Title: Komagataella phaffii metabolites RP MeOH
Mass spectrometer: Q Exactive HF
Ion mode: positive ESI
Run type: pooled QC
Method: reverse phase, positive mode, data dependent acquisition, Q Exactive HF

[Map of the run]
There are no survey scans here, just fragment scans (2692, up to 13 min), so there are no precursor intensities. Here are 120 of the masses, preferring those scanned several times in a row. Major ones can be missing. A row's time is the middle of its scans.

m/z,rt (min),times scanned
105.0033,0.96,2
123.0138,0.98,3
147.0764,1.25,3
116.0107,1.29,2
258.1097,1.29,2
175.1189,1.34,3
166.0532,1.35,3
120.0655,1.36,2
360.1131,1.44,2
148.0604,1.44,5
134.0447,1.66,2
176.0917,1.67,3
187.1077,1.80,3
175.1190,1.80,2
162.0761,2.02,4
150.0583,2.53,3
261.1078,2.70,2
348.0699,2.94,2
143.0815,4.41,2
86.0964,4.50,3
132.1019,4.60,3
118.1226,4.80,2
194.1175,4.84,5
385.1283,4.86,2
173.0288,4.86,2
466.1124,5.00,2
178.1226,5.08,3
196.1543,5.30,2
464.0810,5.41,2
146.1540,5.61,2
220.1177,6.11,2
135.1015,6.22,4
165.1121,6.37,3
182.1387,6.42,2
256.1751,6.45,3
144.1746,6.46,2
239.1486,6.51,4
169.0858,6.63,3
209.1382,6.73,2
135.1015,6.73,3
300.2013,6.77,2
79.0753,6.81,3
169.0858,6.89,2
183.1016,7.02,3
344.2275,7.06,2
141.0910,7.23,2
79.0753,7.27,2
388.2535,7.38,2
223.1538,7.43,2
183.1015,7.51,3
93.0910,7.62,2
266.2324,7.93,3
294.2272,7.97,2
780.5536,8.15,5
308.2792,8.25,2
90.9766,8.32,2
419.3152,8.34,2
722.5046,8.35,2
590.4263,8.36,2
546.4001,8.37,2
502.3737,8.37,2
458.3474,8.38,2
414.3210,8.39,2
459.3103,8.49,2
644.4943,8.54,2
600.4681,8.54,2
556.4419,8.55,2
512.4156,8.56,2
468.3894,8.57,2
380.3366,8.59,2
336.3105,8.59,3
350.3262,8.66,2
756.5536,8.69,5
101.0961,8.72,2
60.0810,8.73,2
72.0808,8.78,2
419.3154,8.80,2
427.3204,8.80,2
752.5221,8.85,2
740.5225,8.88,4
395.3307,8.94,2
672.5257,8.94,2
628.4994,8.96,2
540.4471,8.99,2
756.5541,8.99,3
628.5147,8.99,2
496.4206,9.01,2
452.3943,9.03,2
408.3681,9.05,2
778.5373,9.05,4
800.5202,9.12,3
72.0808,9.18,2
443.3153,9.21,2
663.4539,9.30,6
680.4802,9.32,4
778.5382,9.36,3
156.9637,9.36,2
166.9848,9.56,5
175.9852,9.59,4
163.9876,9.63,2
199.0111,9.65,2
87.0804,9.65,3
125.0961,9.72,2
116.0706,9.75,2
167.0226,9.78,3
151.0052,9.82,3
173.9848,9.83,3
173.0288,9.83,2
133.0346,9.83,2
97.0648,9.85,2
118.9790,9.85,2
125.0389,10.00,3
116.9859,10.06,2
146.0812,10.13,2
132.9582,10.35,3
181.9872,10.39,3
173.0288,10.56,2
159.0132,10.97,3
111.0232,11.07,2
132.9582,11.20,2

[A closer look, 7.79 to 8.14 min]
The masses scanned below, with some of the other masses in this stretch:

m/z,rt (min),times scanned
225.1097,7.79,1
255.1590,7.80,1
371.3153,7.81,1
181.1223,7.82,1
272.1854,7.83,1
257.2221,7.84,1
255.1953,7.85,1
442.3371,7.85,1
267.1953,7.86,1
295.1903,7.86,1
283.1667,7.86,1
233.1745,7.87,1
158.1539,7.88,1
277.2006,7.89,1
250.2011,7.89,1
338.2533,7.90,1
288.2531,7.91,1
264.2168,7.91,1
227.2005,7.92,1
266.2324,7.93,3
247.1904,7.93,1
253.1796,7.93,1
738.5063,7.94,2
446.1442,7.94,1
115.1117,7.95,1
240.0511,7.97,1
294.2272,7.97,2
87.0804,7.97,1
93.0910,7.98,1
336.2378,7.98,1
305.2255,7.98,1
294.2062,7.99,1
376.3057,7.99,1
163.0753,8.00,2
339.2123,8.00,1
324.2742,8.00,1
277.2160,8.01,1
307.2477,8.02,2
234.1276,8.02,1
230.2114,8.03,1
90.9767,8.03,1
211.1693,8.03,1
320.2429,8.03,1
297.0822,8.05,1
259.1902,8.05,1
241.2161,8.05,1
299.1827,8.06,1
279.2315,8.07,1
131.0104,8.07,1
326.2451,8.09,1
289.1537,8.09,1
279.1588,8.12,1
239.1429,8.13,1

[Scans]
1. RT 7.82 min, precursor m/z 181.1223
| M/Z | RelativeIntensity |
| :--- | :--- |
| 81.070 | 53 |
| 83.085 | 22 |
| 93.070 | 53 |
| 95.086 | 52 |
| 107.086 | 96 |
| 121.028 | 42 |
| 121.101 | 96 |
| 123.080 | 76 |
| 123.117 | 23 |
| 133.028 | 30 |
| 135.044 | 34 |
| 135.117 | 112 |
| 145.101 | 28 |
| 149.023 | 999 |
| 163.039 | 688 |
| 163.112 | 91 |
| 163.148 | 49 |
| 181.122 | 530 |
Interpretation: Composition C11H17O2+; not identified further. Much of the strong signal is not assigned to this ion.

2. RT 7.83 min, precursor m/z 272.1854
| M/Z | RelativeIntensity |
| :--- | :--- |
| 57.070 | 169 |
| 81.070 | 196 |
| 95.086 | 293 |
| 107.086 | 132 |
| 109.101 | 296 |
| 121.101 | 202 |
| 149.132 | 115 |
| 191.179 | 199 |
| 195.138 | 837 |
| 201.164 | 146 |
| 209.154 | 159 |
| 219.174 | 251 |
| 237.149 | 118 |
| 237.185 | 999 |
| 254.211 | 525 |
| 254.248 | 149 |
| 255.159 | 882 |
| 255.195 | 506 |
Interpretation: Likely formula C14H22O4 ([M+NH4]+, ion C14H26NO4+). Estimated probability 0.92.
Peak assignments:
- m/z 255.159 C14H23O4+
- m/z 237.149 C14H21O3+
- m/z 209.154 C13H21O2+
- m/z 195.138 C12H19O2+
- m/z 149.132 C11H17+
- m/z 121.101 C9H13+
- m/z 109.101 C8H13+
- m/z 107.086 C8H11+
- m/z 95.086 C7H11+
- m/z 81.070 C6H9+
- m/z 57.070 C4H9+

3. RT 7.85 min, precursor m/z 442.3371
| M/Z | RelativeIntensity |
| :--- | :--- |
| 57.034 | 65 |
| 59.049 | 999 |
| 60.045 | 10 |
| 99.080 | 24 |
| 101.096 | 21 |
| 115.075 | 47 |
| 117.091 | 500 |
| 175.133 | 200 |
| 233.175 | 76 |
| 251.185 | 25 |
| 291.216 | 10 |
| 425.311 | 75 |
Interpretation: [M+NH4]+ of C21H44O8, probably PPG (7), CC(O)COC(C)COC(C)COC(C)COC(C)COC(C)COC(C)CO. Estimated probability 0.86. Class: Organooxygen compounds.
Possible structures for C21H44O8 [M+NH4]+ (probability):
- PPG (7), CC(O)COC(C)COC(C)COC(C)COC(C)COC(C)COC(C)CO 0.86
- CC(O)COCC(C)OCC(C)OCC(C)OCC(C)OCC(C)OCC(C)O 0.03
- not listed 0.11
Peak assignments:
- m/z 425.311 C21H45O8+
- m/z 233.175 C12H25O4+
- m/z 175.133 C9H19O3+
- m/z 117.091 C6H13O2+
- m/z 115.075 C6H11O2+
- m/z 59.049 C3H7O+
- m/z 57.034 C3H5O+

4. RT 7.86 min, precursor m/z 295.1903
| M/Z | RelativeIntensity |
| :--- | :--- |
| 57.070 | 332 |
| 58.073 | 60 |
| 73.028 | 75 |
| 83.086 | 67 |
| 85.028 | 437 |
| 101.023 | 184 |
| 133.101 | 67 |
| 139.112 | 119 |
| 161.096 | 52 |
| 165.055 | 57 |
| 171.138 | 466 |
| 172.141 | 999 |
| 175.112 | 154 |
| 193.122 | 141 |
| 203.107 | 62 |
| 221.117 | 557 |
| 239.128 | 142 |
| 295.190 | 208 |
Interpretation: Likely formula C17H26O4 ([M+H]+, ion C17H27O4+). Estimated probability 0.87.
Peak assignments:
- m/z 295.190 C17H27O4+ precursor
- m/z 239.128 C13H19O4+
- m/z 221.117 C13H17O3+
- m/z 193.122 C12H17O2+
- m/z 175.112 C12H15O+
- m/z 171.138 C10H19O2+
- m/z 165.055 C9H9O3+
- m/z 161.096 C11H13O+
- m/z 139.112 C9H15O+
- m/z 133.101 C10H13+
- m/z 101.023 C4H5O3+
- m/z 85.028 C4H5O2+
- m/z 83.086 C6H11+
- m/z 73.028 C3H5O2+
- m/z 57.070 C4H9+

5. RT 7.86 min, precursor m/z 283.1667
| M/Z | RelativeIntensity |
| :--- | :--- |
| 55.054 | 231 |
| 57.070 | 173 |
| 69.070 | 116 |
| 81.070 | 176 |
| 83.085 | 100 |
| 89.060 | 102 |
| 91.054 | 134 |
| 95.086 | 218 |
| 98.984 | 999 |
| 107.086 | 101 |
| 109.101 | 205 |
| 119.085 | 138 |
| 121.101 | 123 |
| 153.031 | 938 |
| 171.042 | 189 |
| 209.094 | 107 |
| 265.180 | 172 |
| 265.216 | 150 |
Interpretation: Likely formula C12H27O5P ([M+H]+, ion C12H28O5P+). Estimated probability 0.87.
Possible structures for C12H27O5P [M+H]+ (probability):
- dibutyl 3-hydroxybutyl phosphate, CCCCOP(=O)(OCCCC)OCCC(C)O 0.07
- CCCCOP(=O)(OCCCC)OCC(O)CC (in silico) 0.04
- not listed 0.89
Peak assignments:
- m/z 209.094 C8H18O4P+
- m/z 171.042 C4H12O5P+
- m/z 153.031 C4H10O4P+
- m/z 121.101 C9H13+
- m/z 119.085 C9H11+
- m/z 109.101 C8H13+
- m/z 107.086 C8H11+
- m/z 98.984 H4O4P+
- m/z 95.086 C7H11+
- m/z 91.054 C7H7+
- m/z 89.060 C4H9O2+
- m/z 83.085 C6H11+
- m/z 81.070 C6H9+
- m/z 69.070 C5H9+
- m/z 57.070 C4H9+
- m/z 55.054 C4H7+

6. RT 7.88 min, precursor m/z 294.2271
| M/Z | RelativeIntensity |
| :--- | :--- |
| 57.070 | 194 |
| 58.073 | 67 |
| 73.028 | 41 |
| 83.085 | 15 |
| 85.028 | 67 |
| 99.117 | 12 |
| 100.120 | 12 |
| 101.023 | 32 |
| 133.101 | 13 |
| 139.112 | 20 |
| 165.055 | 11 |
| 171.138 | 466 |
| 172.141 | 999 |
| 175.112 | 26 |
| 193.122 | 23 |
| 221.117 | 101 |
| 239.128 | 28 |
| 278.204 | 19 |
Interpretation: Best ion formula, uncertain: C14H32NO5+. Another ion of the same compound would help confirm this. Much of the strong signal is not assigned to this ion.

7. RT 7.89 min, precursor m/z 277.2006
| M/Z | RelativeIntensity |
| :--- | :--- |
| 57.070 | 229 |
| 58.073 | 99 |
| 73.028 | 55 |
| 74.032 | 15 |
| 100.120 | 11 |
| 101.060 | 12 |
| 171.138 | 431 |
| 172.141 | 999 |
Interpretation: Likely formula C14H28O5 ([M+H]+, ion C14H29O5+). Much of the strong signal is not assigned to this ion.

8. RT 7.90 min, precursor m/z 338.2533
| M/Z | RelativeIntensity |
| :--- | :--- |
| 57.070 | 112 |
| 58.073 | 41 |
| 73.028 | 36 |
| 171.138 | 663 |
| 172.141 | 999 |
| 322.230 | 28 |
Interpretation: Fragments with one fitting formula: 57.070 C4H9+. No confident formula. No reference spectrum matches.

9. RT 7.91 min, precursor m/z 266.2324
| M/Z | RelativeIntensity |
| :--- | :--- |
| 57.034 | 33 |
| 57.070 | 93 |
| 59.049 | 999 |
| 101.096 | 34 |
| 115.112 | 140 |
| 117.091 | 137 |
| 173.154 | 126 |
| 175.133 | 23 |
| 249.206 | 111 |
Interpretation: Tentatively Tri(propylene glycol) butyl ether, CCCCOCC(C)OCC(C)OCC(C)O or a related isomer (C13H28O4, [M+NH4]+). Estimated probability 0.56. Class: Organooxygen compounds.
Possible structures for C13H28O4 [M+NH4]+ (probability):
- Tri(propylene glycol) butyl ether, CCCCOCC(C)OCC(C)OCC(C)O 0.19
- 3-[3-(3-butoxypropoxy)propoxy]propan-1-ol, CCCCOCCCOCCCOCCCO 0.14
- not listed 0.67
Peak assignments:
- m/z 249.206 C13H29O4+
- m/z 173.154 C10H21O2+
- m/z 117.091 C6H13O2+
- m/z 115.112 C7H15O+
- m/z 59.049 C3H7O+
- m/z 57.070 C4H9+

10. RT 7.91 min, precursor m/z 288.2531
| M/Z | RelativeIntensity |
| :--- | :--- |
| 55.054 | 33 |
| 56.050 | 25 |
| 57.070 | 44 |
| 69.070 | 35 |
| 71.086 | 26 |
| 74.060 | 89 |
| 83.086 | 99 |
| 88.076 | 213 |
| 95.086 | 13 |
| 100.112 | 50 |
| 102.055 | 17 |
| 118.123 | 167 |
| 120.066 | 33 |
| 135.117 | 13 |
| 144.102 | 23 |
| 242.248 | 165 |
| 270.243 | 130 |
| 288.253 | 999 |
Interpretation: Likely formula C16H33NO3 ([M+H]+, ion C16H34NO3+). Estimated probability 0.90. Class: Carboxylic acids and derivatives.
Possible structures for C16H33NO3 [M+H]+ (probability):
- 2-[dodecyl(2-hydroxyethyl)amino]acetic acid, CCCCCCCCCCCCN(CCO)CC(=O)O 0.25
- not listed 0.75
Peak assignments:
- m/z 288.253 C16H34NO3+ precursor
- m/z 270.243 C16H32NO2+
- m/z 242.248 C15H32NO+
- m/z 144.102 C7H14NO2+
- m/z 135.117 C10H15+
- m/z 120.066 C4H10NO3+
- m/z 118.123 C6H16NO+
- m/z 102.055 C4H8NO2+
- m/z 100.112 C6H14N+
- m/z 95.086 C7H11+
- m/z 88.076 C4H10NO+
- m/z 83.086 C6H11+
- m/z 74.060 C3H8NO+
- m/z 71.086 C5H11+
- m/z 69.070 C5H9+
- m/z 57.070 C4H9+
- m/z 56.050 C3H6N+
- m/z 55.054 C4H7+

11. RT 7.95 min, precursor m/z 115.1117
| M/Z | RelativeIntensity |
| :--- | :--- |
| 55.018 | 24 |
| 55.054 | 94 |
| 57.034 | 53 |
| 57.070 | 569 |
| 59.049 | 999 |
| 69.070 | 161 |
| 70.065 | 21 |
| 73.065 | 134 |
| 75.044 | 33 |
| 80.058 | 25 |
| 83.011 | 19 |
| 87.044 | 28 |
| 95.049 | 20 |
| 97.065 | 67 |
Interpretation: Likely formula C7H14O ([M+H]+, ion C7H15O+). Estimated probability 0.87.
Peak assignments:
- m/z 73.065 C4H9O+
- m/z 69.070 C5H9+
- m/z 59.049 C3H7O+
- m/z 57.070 C4H9+
- m/z 57.034 C3H5O+
- m/z 55.054 C4H7+

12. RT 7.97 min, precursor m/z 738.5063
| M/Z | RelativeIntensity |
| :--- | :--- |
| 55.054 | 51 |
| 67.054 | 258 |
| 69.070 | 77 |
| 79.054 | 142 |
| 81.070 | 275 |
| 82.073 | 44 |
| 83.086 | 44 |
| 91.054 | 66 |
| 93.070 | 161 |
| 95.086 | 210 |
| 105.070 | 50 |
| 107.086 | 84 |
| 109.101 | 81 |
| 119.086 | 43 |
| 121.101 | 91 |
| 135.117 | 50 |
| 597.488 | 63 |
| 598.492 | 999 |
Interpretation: Best ion formula, uncertain: C41H73NO8P+. Estimated probability 0.74. Class: Glycerophospholipids.
Peak assignments:
- m/z 597.488 C39H65O4+
- m/z 135.117 C10H15+
- m/z 121.101 C9H13+
- m/z 119.086 C9H11+
- m/z 109.101 C8H13+
- m/z 107.086 C8H11+
- m/z 105.070 C8H9+
- m/z 95.086 C7H11+
- m/z 93.070 C7H9+
- m/z 91.054 C7H7+
- m/z 83.086 C6H11+
- m/z 81.070 C6H9+
- m/z 79.054 C6H7+
- m/z 69.070 C5H9+
- m/z 67.054 C5H7+
- m/z 55.054 C4H7+

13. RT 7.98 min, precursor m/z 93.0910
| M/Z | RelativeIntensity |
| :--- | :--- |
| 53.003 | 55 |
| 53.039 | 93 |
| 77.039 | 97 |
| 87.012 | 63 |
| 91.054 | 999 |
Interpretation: No confident formula. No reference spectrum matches.

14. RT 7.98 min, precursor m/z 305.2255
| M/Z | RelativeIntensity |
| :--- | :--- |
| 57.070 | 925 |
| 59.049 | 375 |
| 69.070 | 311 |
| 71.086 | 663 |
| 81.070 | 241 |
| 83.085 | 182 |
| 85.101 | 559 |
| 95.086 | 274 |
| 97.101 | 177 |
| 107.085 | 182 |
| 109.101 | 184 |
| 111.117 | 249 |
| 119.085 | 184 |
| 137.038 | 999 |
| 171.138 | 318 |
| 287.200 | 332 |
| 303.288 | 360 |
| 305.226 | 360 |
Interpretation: Fragments with one fitting formula: 171.138 C10H19O2+, 119.085 C9H11+, 111.117 C8H15+, 109.101 C8H13+, 107.085 C8H11+, 97.101 C7H13+, 95.086 C7H11+, 85.101 C6H13+, 83.085 C6H11+, 81.070 C6H9+, 71.086 C5H11+, 69.070 C5H9+, 59.049 C3H7O+, 57.070 C4H9+. Formula candidates: C15H33N2O2S+, score 0.41. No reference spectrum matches.

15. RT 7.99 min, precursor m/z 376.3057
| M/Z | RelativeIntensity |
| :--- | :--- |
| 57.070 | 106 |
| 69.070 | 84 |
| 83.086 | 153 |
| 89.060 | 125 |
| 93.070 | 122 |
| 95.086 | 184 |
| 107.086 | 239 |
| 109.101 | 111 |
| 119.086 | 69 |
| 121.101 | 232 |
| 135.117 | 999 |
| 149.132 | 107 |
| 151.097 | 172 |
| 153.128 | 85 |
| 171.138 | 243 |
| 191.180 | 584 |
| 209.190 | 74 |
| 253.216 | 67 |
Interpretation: Likely formula C20H38O5 ([M+NH4]+, ion C20H42NO5+). Estimated probability 0.87.
Peak assignments:
- m/z 191.180 C14H23+
- m/z 171.138 C10H19O2+
- m/z 153.128 C10H17O+
- m/z 151.097 C6H15O4+
- m/z 149.132 C11H17+
- m/z 135.117 C10H15+
- m/z 121.101 C9H13+
- m/z 119.086 C9H11+
- m/z 109.101 C8H13+
- m/z 107.086 C8H11+
- m/z 95.086 C7H11+
- m/z 93.070 C7H9+
- m/z 83.086 C6H11+
- m/z 69.070 C5H9+
- m/z 57.070 C4H9+

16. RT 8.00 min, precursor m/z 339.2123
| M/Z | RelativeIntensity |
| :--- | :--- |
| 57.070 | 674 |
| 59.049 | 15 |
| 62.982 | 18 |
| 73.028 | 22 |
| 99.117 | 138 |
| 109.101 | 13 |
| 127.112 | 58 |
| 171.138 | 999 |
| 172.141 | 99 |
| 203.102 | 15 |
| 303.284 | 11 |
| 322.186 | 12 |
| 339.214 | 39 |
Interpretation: Fragments with one fitting formula: 171.138 C10H19O2+, 127.112 C8H15O+, 99.117 C7H15+, 57.070 C4H9+. No confident formula. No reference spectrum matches.

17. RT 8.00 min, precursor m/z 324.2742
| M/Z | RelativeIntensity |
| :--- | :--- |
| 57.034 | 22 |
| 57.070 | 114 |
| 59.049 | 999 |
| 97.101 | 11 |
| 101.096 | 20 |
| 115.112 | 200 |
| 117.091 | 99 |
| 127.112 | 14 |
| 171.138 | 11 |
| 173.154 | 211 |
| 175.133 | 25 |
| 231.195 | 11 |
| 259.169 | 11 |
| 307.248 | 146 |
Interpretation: Likely formula C16H34O5 ([M+NH4]+, ion C16H38NO5+). Estimated probability 0.98.
Peak assignments:
- m/z 307.248 C16H35O5+
- m/z 173.154 C10H21O2+
- m/z 117.091 C6H13O2+
- m/z 115.112 C7H15O+
- m/z 59.049 C3H7O+
- m/z 57.070 C4H9+

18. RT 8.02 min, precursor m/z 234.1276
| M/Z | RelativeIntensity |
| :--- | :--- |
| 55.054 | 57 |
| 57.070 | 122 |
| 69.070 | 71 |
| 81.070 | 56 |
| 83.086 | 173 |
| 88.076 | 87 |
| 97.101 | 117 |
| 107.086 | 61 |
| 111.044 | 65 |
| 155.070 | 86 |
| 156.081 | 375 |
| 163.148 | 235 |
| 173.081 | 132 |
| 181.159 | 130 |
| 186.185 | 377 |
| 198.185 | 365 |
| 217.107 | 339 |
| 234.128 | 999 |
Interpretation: Precursor loses C6H6 to 156.081. Fragments with one fitting formula: 156.081 C11H10N+, 97.101 C7H13+, 88.076 C4H10NO+, 83.086 C6H11+, 81.070 C6H9+, 69.070 C5H9+, 57.070 C4H9+, 55.054 C4H7+. No confident formula. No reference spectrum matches.

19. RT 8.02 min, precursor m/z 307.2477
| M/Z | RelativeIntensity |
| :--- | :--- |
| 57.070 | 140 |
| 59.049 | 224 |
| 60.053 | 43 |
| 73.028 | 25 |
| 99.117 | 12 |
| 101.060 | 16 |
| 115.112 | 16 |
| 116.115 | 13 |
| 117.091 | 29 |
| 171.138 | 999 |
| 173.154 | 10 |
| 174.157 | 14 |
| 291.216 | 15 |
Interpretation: Comes out with scan 17, and the two masses fit one molecule, C16H34O5, as [M+NH4]+ there and [M+H]+ here. So this ion is probably C16H35O5+.

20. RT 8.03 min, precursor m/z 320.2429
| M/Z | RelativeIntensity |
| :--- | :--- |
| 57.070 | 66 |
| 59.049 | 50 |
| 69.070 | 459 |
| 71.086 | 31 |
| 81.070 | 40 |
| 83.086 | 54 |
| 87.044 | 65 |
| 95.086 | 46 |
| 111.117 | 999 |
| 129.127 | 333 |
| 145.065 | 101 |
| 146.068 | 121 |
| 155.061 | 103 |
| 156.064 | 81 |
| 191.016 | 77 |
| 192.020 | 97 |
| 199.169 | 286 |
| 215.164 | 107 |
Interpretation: Likely formula C16H30O5 ([M+NH4]+, ion C16H34NO5+). Estimated probability 0.93.
Peak assignments:
- m/z 215.164 C12H23O3+
- m/z 199.169 C12H23O2+
- m/z 145.065 C10H9O+
- m/z 129.127 C8H17O+
- m/z 111.117 C8H15+
- m/z 95.086 C7H11+
- m/z 87.044 C4H7O2+
- m/z 83.086 C6H11+
- m/z 69.070 C5H9+
- m/z 59.049 C3H7O+
- m/z 57.070 C4H9+

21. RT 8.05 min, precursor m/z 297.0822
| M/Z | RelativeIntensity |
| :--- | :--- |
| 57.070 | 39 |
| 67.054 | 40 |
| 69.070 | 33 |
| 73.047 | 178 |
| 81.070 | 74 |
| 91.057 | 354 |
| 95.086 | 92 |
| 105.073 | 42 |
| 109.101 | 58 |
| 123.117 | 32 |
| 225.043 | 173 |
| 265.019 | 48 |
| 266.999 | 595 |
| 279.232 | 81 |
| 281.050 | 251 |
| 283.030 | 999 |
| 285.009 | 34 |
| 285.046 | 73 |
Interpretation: Fragments with one fitting formula: 95.086 C7H11+, 81.070 C6H9+. No confident formula. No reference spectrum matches.

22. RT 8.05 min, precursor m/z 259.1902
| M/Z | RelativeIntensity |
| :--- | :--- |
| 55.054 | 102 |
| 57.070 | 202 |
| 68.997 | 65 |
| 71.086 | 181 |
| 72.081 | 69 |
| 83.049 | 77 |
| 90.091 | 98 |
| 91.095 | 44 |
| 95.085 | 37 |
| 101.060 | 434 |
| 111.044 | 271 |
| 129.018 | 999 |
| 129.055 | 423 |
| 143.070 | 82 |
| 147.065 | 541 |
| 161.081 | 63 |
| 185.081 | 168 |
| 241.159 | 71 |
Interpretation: Likely formula C14H26O4 ([M+H]+, ion C14H27O4+). Estimated probability 0.95.
Peak assignments:
- m/z 161.081 C7H13O4+
- m/z 147.065 C6H11O4+
- m/z 143.070 C7H11O3+
- m/z 129.055 C6H9O3+
- m/z 111.044 C6H7O2+
- m/z 101.060 C5H9O2+
- m/z 83.049 C5H7O+
- m/z 71.086 C5H11+
- m/z 68.997 C3HO2+
- m/z 57.070 C4H9+
- m/z 55.054 C4H7+

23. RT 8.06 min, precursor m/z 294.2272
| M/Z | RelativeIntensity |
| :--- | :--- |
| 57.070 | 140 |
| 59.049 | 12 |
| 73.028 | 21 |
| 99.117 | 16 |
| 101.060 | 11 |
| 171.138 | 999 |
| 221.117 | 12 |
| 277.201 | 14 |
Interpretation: Comes out with scan 7, and the two masses fit one molecule, C14H28O5, as [M+H]+ there and [M+NH4]+ here. That would make the ion C14H32NO5+.

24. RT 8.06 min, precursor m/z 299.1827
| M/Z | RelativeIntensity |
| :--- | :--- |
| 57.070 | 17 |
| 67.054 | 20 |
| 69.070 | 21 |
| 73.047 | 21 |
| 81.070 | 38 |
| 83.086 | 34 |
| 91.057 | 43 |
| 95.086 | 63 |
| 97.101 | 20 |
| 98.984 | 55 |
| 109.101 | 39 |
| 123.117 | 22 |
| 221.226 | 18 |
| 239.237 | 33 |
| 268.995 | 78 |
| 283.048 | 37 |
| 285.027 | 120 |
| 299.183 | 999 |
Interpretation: Best ion formula, uncertain: C14H28NaO5+. Another ion of the same compound would help confirm this.

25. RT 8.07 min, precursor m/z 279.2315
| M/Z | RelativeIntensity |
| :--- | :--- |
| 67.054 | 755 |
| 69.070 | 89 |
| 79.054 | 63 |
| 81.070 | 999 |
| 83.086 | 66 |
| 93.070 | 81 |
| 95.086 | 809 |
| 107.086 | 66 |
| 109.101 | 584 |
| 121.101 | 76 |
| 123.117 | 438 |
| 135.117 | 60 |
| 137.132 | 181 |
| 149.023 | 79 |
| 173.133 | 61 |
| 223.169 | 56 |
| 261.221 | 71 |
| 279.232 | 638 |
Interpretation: Composition C18H31O2+; not identified further. Estimated probability 1.00. Class: Fatty Acyls.
Peak assignments:
- m/z 279.232 C18H31O2+ precursor
- m/z 261.221 C18H29O+
- m/z 223.169 C14H23O2+
- m/z 137.132 C10H17+
- m/z 135.117 C10H15+
- m/z 123.117 C9H15+
- m/z 121.101 C9H13+
- m/z 109.101 C8H13+
- m/z 107.086 C8H11+
- m/z 95.086 C7H11+
- m/z 93.070 C7H9+
- m/z 83.086 C6H11+
- m/z 81.070 C6H9+
- m/z 79.054 C6H7+
- m/z 69.070 C5H9+
- m/z 67.054 C5H7+

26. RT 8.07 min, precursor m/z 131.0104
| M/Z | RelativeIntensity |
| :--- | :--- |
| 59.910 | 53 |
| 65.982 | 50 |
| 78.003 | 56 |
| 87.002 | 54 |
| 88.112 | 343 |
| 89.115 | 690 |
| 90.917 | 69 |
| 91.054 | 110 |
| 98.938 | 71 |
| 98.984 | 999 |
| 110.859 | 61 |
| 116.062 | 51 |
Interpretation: Precursor loses CH4O to 98.984. No confident formula. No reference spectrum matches.

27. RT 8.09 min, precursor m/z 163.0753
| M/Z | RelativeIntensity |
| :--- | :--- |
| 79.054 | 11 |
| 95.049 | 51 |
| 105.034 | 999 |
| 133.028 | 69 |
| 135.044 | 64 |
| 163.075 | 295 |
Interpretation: Composition C10H11O2+; not identified further. Estimated probability 1.00.
Peak assignments:
- m/z 163.075 C10H11O2+ precursor
- m/z 135.044 C8H7O2+
- m/z 133.028 C8H5O2+
- m/z 105.034 C7H5O+
- m/z 95.049 C6H7O+

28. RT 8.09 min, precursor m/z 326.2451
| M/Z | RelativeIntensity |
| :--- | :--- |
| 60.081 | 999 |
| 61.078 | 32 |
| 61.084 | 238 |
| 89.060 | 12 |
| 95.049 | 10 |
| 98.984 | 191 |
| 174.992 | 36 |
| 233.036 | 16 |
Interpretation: Fragments with one fitting formula: 60.081 C3H10N+. Formula candidates: C15H37NO4P+, score 0.47. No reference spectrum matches.

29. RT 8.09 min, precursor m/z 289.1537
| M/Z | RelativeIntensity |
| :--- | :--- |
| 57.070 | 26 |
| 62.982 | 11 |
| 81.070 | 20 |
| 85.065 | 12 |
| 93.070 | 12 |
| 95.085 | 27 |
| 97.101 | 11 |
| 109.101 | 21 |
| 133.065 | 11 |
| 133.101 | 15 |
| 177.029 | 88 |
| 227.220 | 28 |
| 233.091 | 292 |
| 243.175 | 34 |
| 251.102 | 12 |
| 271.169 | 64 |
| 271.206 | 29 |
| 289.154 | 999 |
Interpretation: Likely formula C12H27O4P ([M+Na]+, ion C12H27NaO4P+). Estimated probability 0.85.
Possible structures for C12H27O4P [M+Na]+ (probability):
- Tributyl phosphate, CCCCOP(=O)(OCCCC)OCCCC 0.22
- Triisobutyl phosphate, CC(C)COP(=O)(OCC(C)C)OCC(C)C 0.10
- not listed 0.68
Peak assignments:
- m/z 289.154 C12H27NaO4P+ precursor
- m/z 233.091 C8H19NaO4P+
- m/z 177.029 C4H11NaO4P+
- m/z 133.101 C10H13+
- m/z 109.101 C8H13+
- m/z 95.085 C7H11+
- m/z 93.070 C7H9+
- m/z 81.070 C6H9+
- m/z 57.070 C4H9+

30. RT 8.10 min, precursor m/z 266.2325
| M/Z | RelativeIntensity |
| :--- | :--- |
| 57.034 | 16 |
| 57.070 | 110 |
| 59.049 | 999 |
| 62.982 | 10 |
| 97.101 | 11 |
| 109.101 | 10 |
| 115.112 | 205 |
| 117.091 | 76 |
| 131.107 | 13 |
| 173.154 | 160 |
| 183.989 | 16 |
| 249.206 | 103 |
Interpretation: Tentatively Tri(propylene glycol) butyl ether, CCCCOCC(C)OCC(C)OCC(C)O or a related isomer (C13H28O4, [M+NH4]+). Estimated probability 0.56.
Possible structures for C13H28O4 [M+NH4]+ (probability):
- Tri(propylene glycol) butyl ether, CCCCOCC(C)OCC(C)OCC(C)O 0.19
- 3-[3-(3-butoxypropoxy)propoxy]propan-1-ol, CCCCOCCCOCCCOCCCO 0.14
- not listed 0.67
Peak assignments:
- m/z 249.206 C13H29O4+
- m/z 173.154 C10H21O2+
- m/z 117.091 C6H13O2+
- m/z 115.112 C7H15O+
- m/z 59.049 C3H7O+
- m/z 57.070 C4H9+

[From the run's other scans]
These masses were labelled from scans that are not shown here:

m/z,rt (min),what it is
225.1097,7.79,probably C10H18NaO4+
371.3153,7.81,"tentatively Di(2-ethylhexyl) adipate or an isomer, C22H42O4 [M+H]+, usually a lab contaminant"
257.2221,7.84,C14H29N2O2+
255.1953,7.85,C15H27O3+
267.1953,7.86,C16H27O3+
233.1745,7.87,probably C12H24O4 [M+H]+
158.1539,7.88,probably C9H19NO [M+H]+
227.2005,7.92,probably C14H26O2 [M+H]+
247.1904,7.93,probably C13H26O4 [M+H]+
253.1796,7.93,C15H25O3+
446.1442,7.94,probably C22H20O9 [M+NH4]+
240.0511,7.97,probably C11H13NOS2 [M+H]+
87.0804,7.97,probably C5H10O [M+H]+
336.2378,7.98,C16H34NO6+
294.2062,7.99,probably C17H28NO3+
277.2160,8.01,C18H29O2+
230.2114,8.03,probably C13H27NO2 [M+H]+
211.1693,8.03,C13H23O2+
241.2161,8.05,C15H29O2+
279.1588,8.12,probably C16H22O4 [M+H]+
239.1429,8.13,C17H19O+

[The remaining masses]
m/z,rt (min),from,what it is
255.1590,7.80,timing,probably [M+H]+ of the molecule that gives 272.1854 (C14H22O4)
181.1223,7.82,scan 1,probably C11H17O2+ (the spectrum may be mixed)
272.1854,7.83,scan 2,probably C14H22O4 [M+NH4]+
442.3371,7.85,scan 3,"likely PPG (7), C21H44O8 [M+NH4]+, usually a lab contaminant"
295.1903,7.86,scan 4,probably C17H26O4 [M+H]+
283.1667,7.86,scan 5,probably C12H27O5P [M+H]+
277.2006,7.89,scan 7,probably C14H28O5 [M+H]+ (the spectrum may be mixed)
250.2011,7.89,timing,probably [M+NH4]+ of the molecule that gives 233.1745 (C12H24O4)
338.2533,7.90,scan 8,no label
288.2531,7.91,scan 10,probably C16H33NO3 [M+H]+
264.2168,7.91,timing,probably [M+NH4]+ of the molecule that gives 247.1904 (C13H26O4)
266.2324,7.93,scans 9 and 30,"tentatively Tri(propylene glycol) butyl ether or an isomer, C13H28O4 [M+NH4]+, usually a lab contaminant"
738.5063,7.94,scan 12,tentatively C41H73NO8P+
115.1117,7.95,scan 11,probably C7H14O [M+H]+
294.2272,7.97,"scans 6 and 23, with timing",probably [M+NH4]+ of the molecule that gives 277.2006 (C14H28O5)
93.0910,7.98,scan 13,no label
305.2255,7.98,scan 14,no label
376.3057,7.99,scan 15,probably C20H38O5 [M+NH4]+
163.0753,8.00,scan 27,C10H11O2+
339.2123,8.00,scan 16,no label
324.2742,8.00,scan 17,probably C16H34O5 [M+NH4]+
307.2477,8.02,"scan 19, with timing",probably [M+H]+ of the molecule that gives 324.2742 (C16H34O5)
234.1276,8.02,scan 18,no label
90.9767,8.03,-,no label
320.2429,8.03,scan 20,probably C16H30O5 [M+NH4]+
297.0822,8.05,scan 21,no label
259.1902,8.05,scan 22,probably C14H26O4 [M+H]+
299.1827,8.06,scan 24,tentatively C14H28NaO5+
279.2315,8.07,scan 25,C18H31O2+
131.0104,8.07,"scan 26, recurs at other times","no label (perhaps background, or a peak's tail)"
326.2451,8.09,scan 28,no label
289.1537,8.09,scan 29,probably C12H27O4P [M+Na]+

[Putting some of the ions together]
- At 7.83 min, 2 masses probably come from one molecule, C14H22O4: 272.1854 [M+NH4]+ and 255.1590 [M+H]+.
- At 7.87 min, 2 masses probably come from one molecule, C12H24O4: 233.1745 [M+H]+ and 250.2011 [M+NH4]+.
- At 7.89 min, 2 masses probably come from one molecule, C14H28O5: 277.2006 [M+H]+ and 294.2272 [M+NH4]+.
- At 7.93 min, 2 masses probably come from one molecule, C13H26O4: 247.1904 [M+H]+ and 264.2168 [M+NH4]+.
- At 8.00 min, 2 masses probably come from one molecule, C16H34O5: 324.2742 [M+NH4]+ and 307.2477 [M+H]+.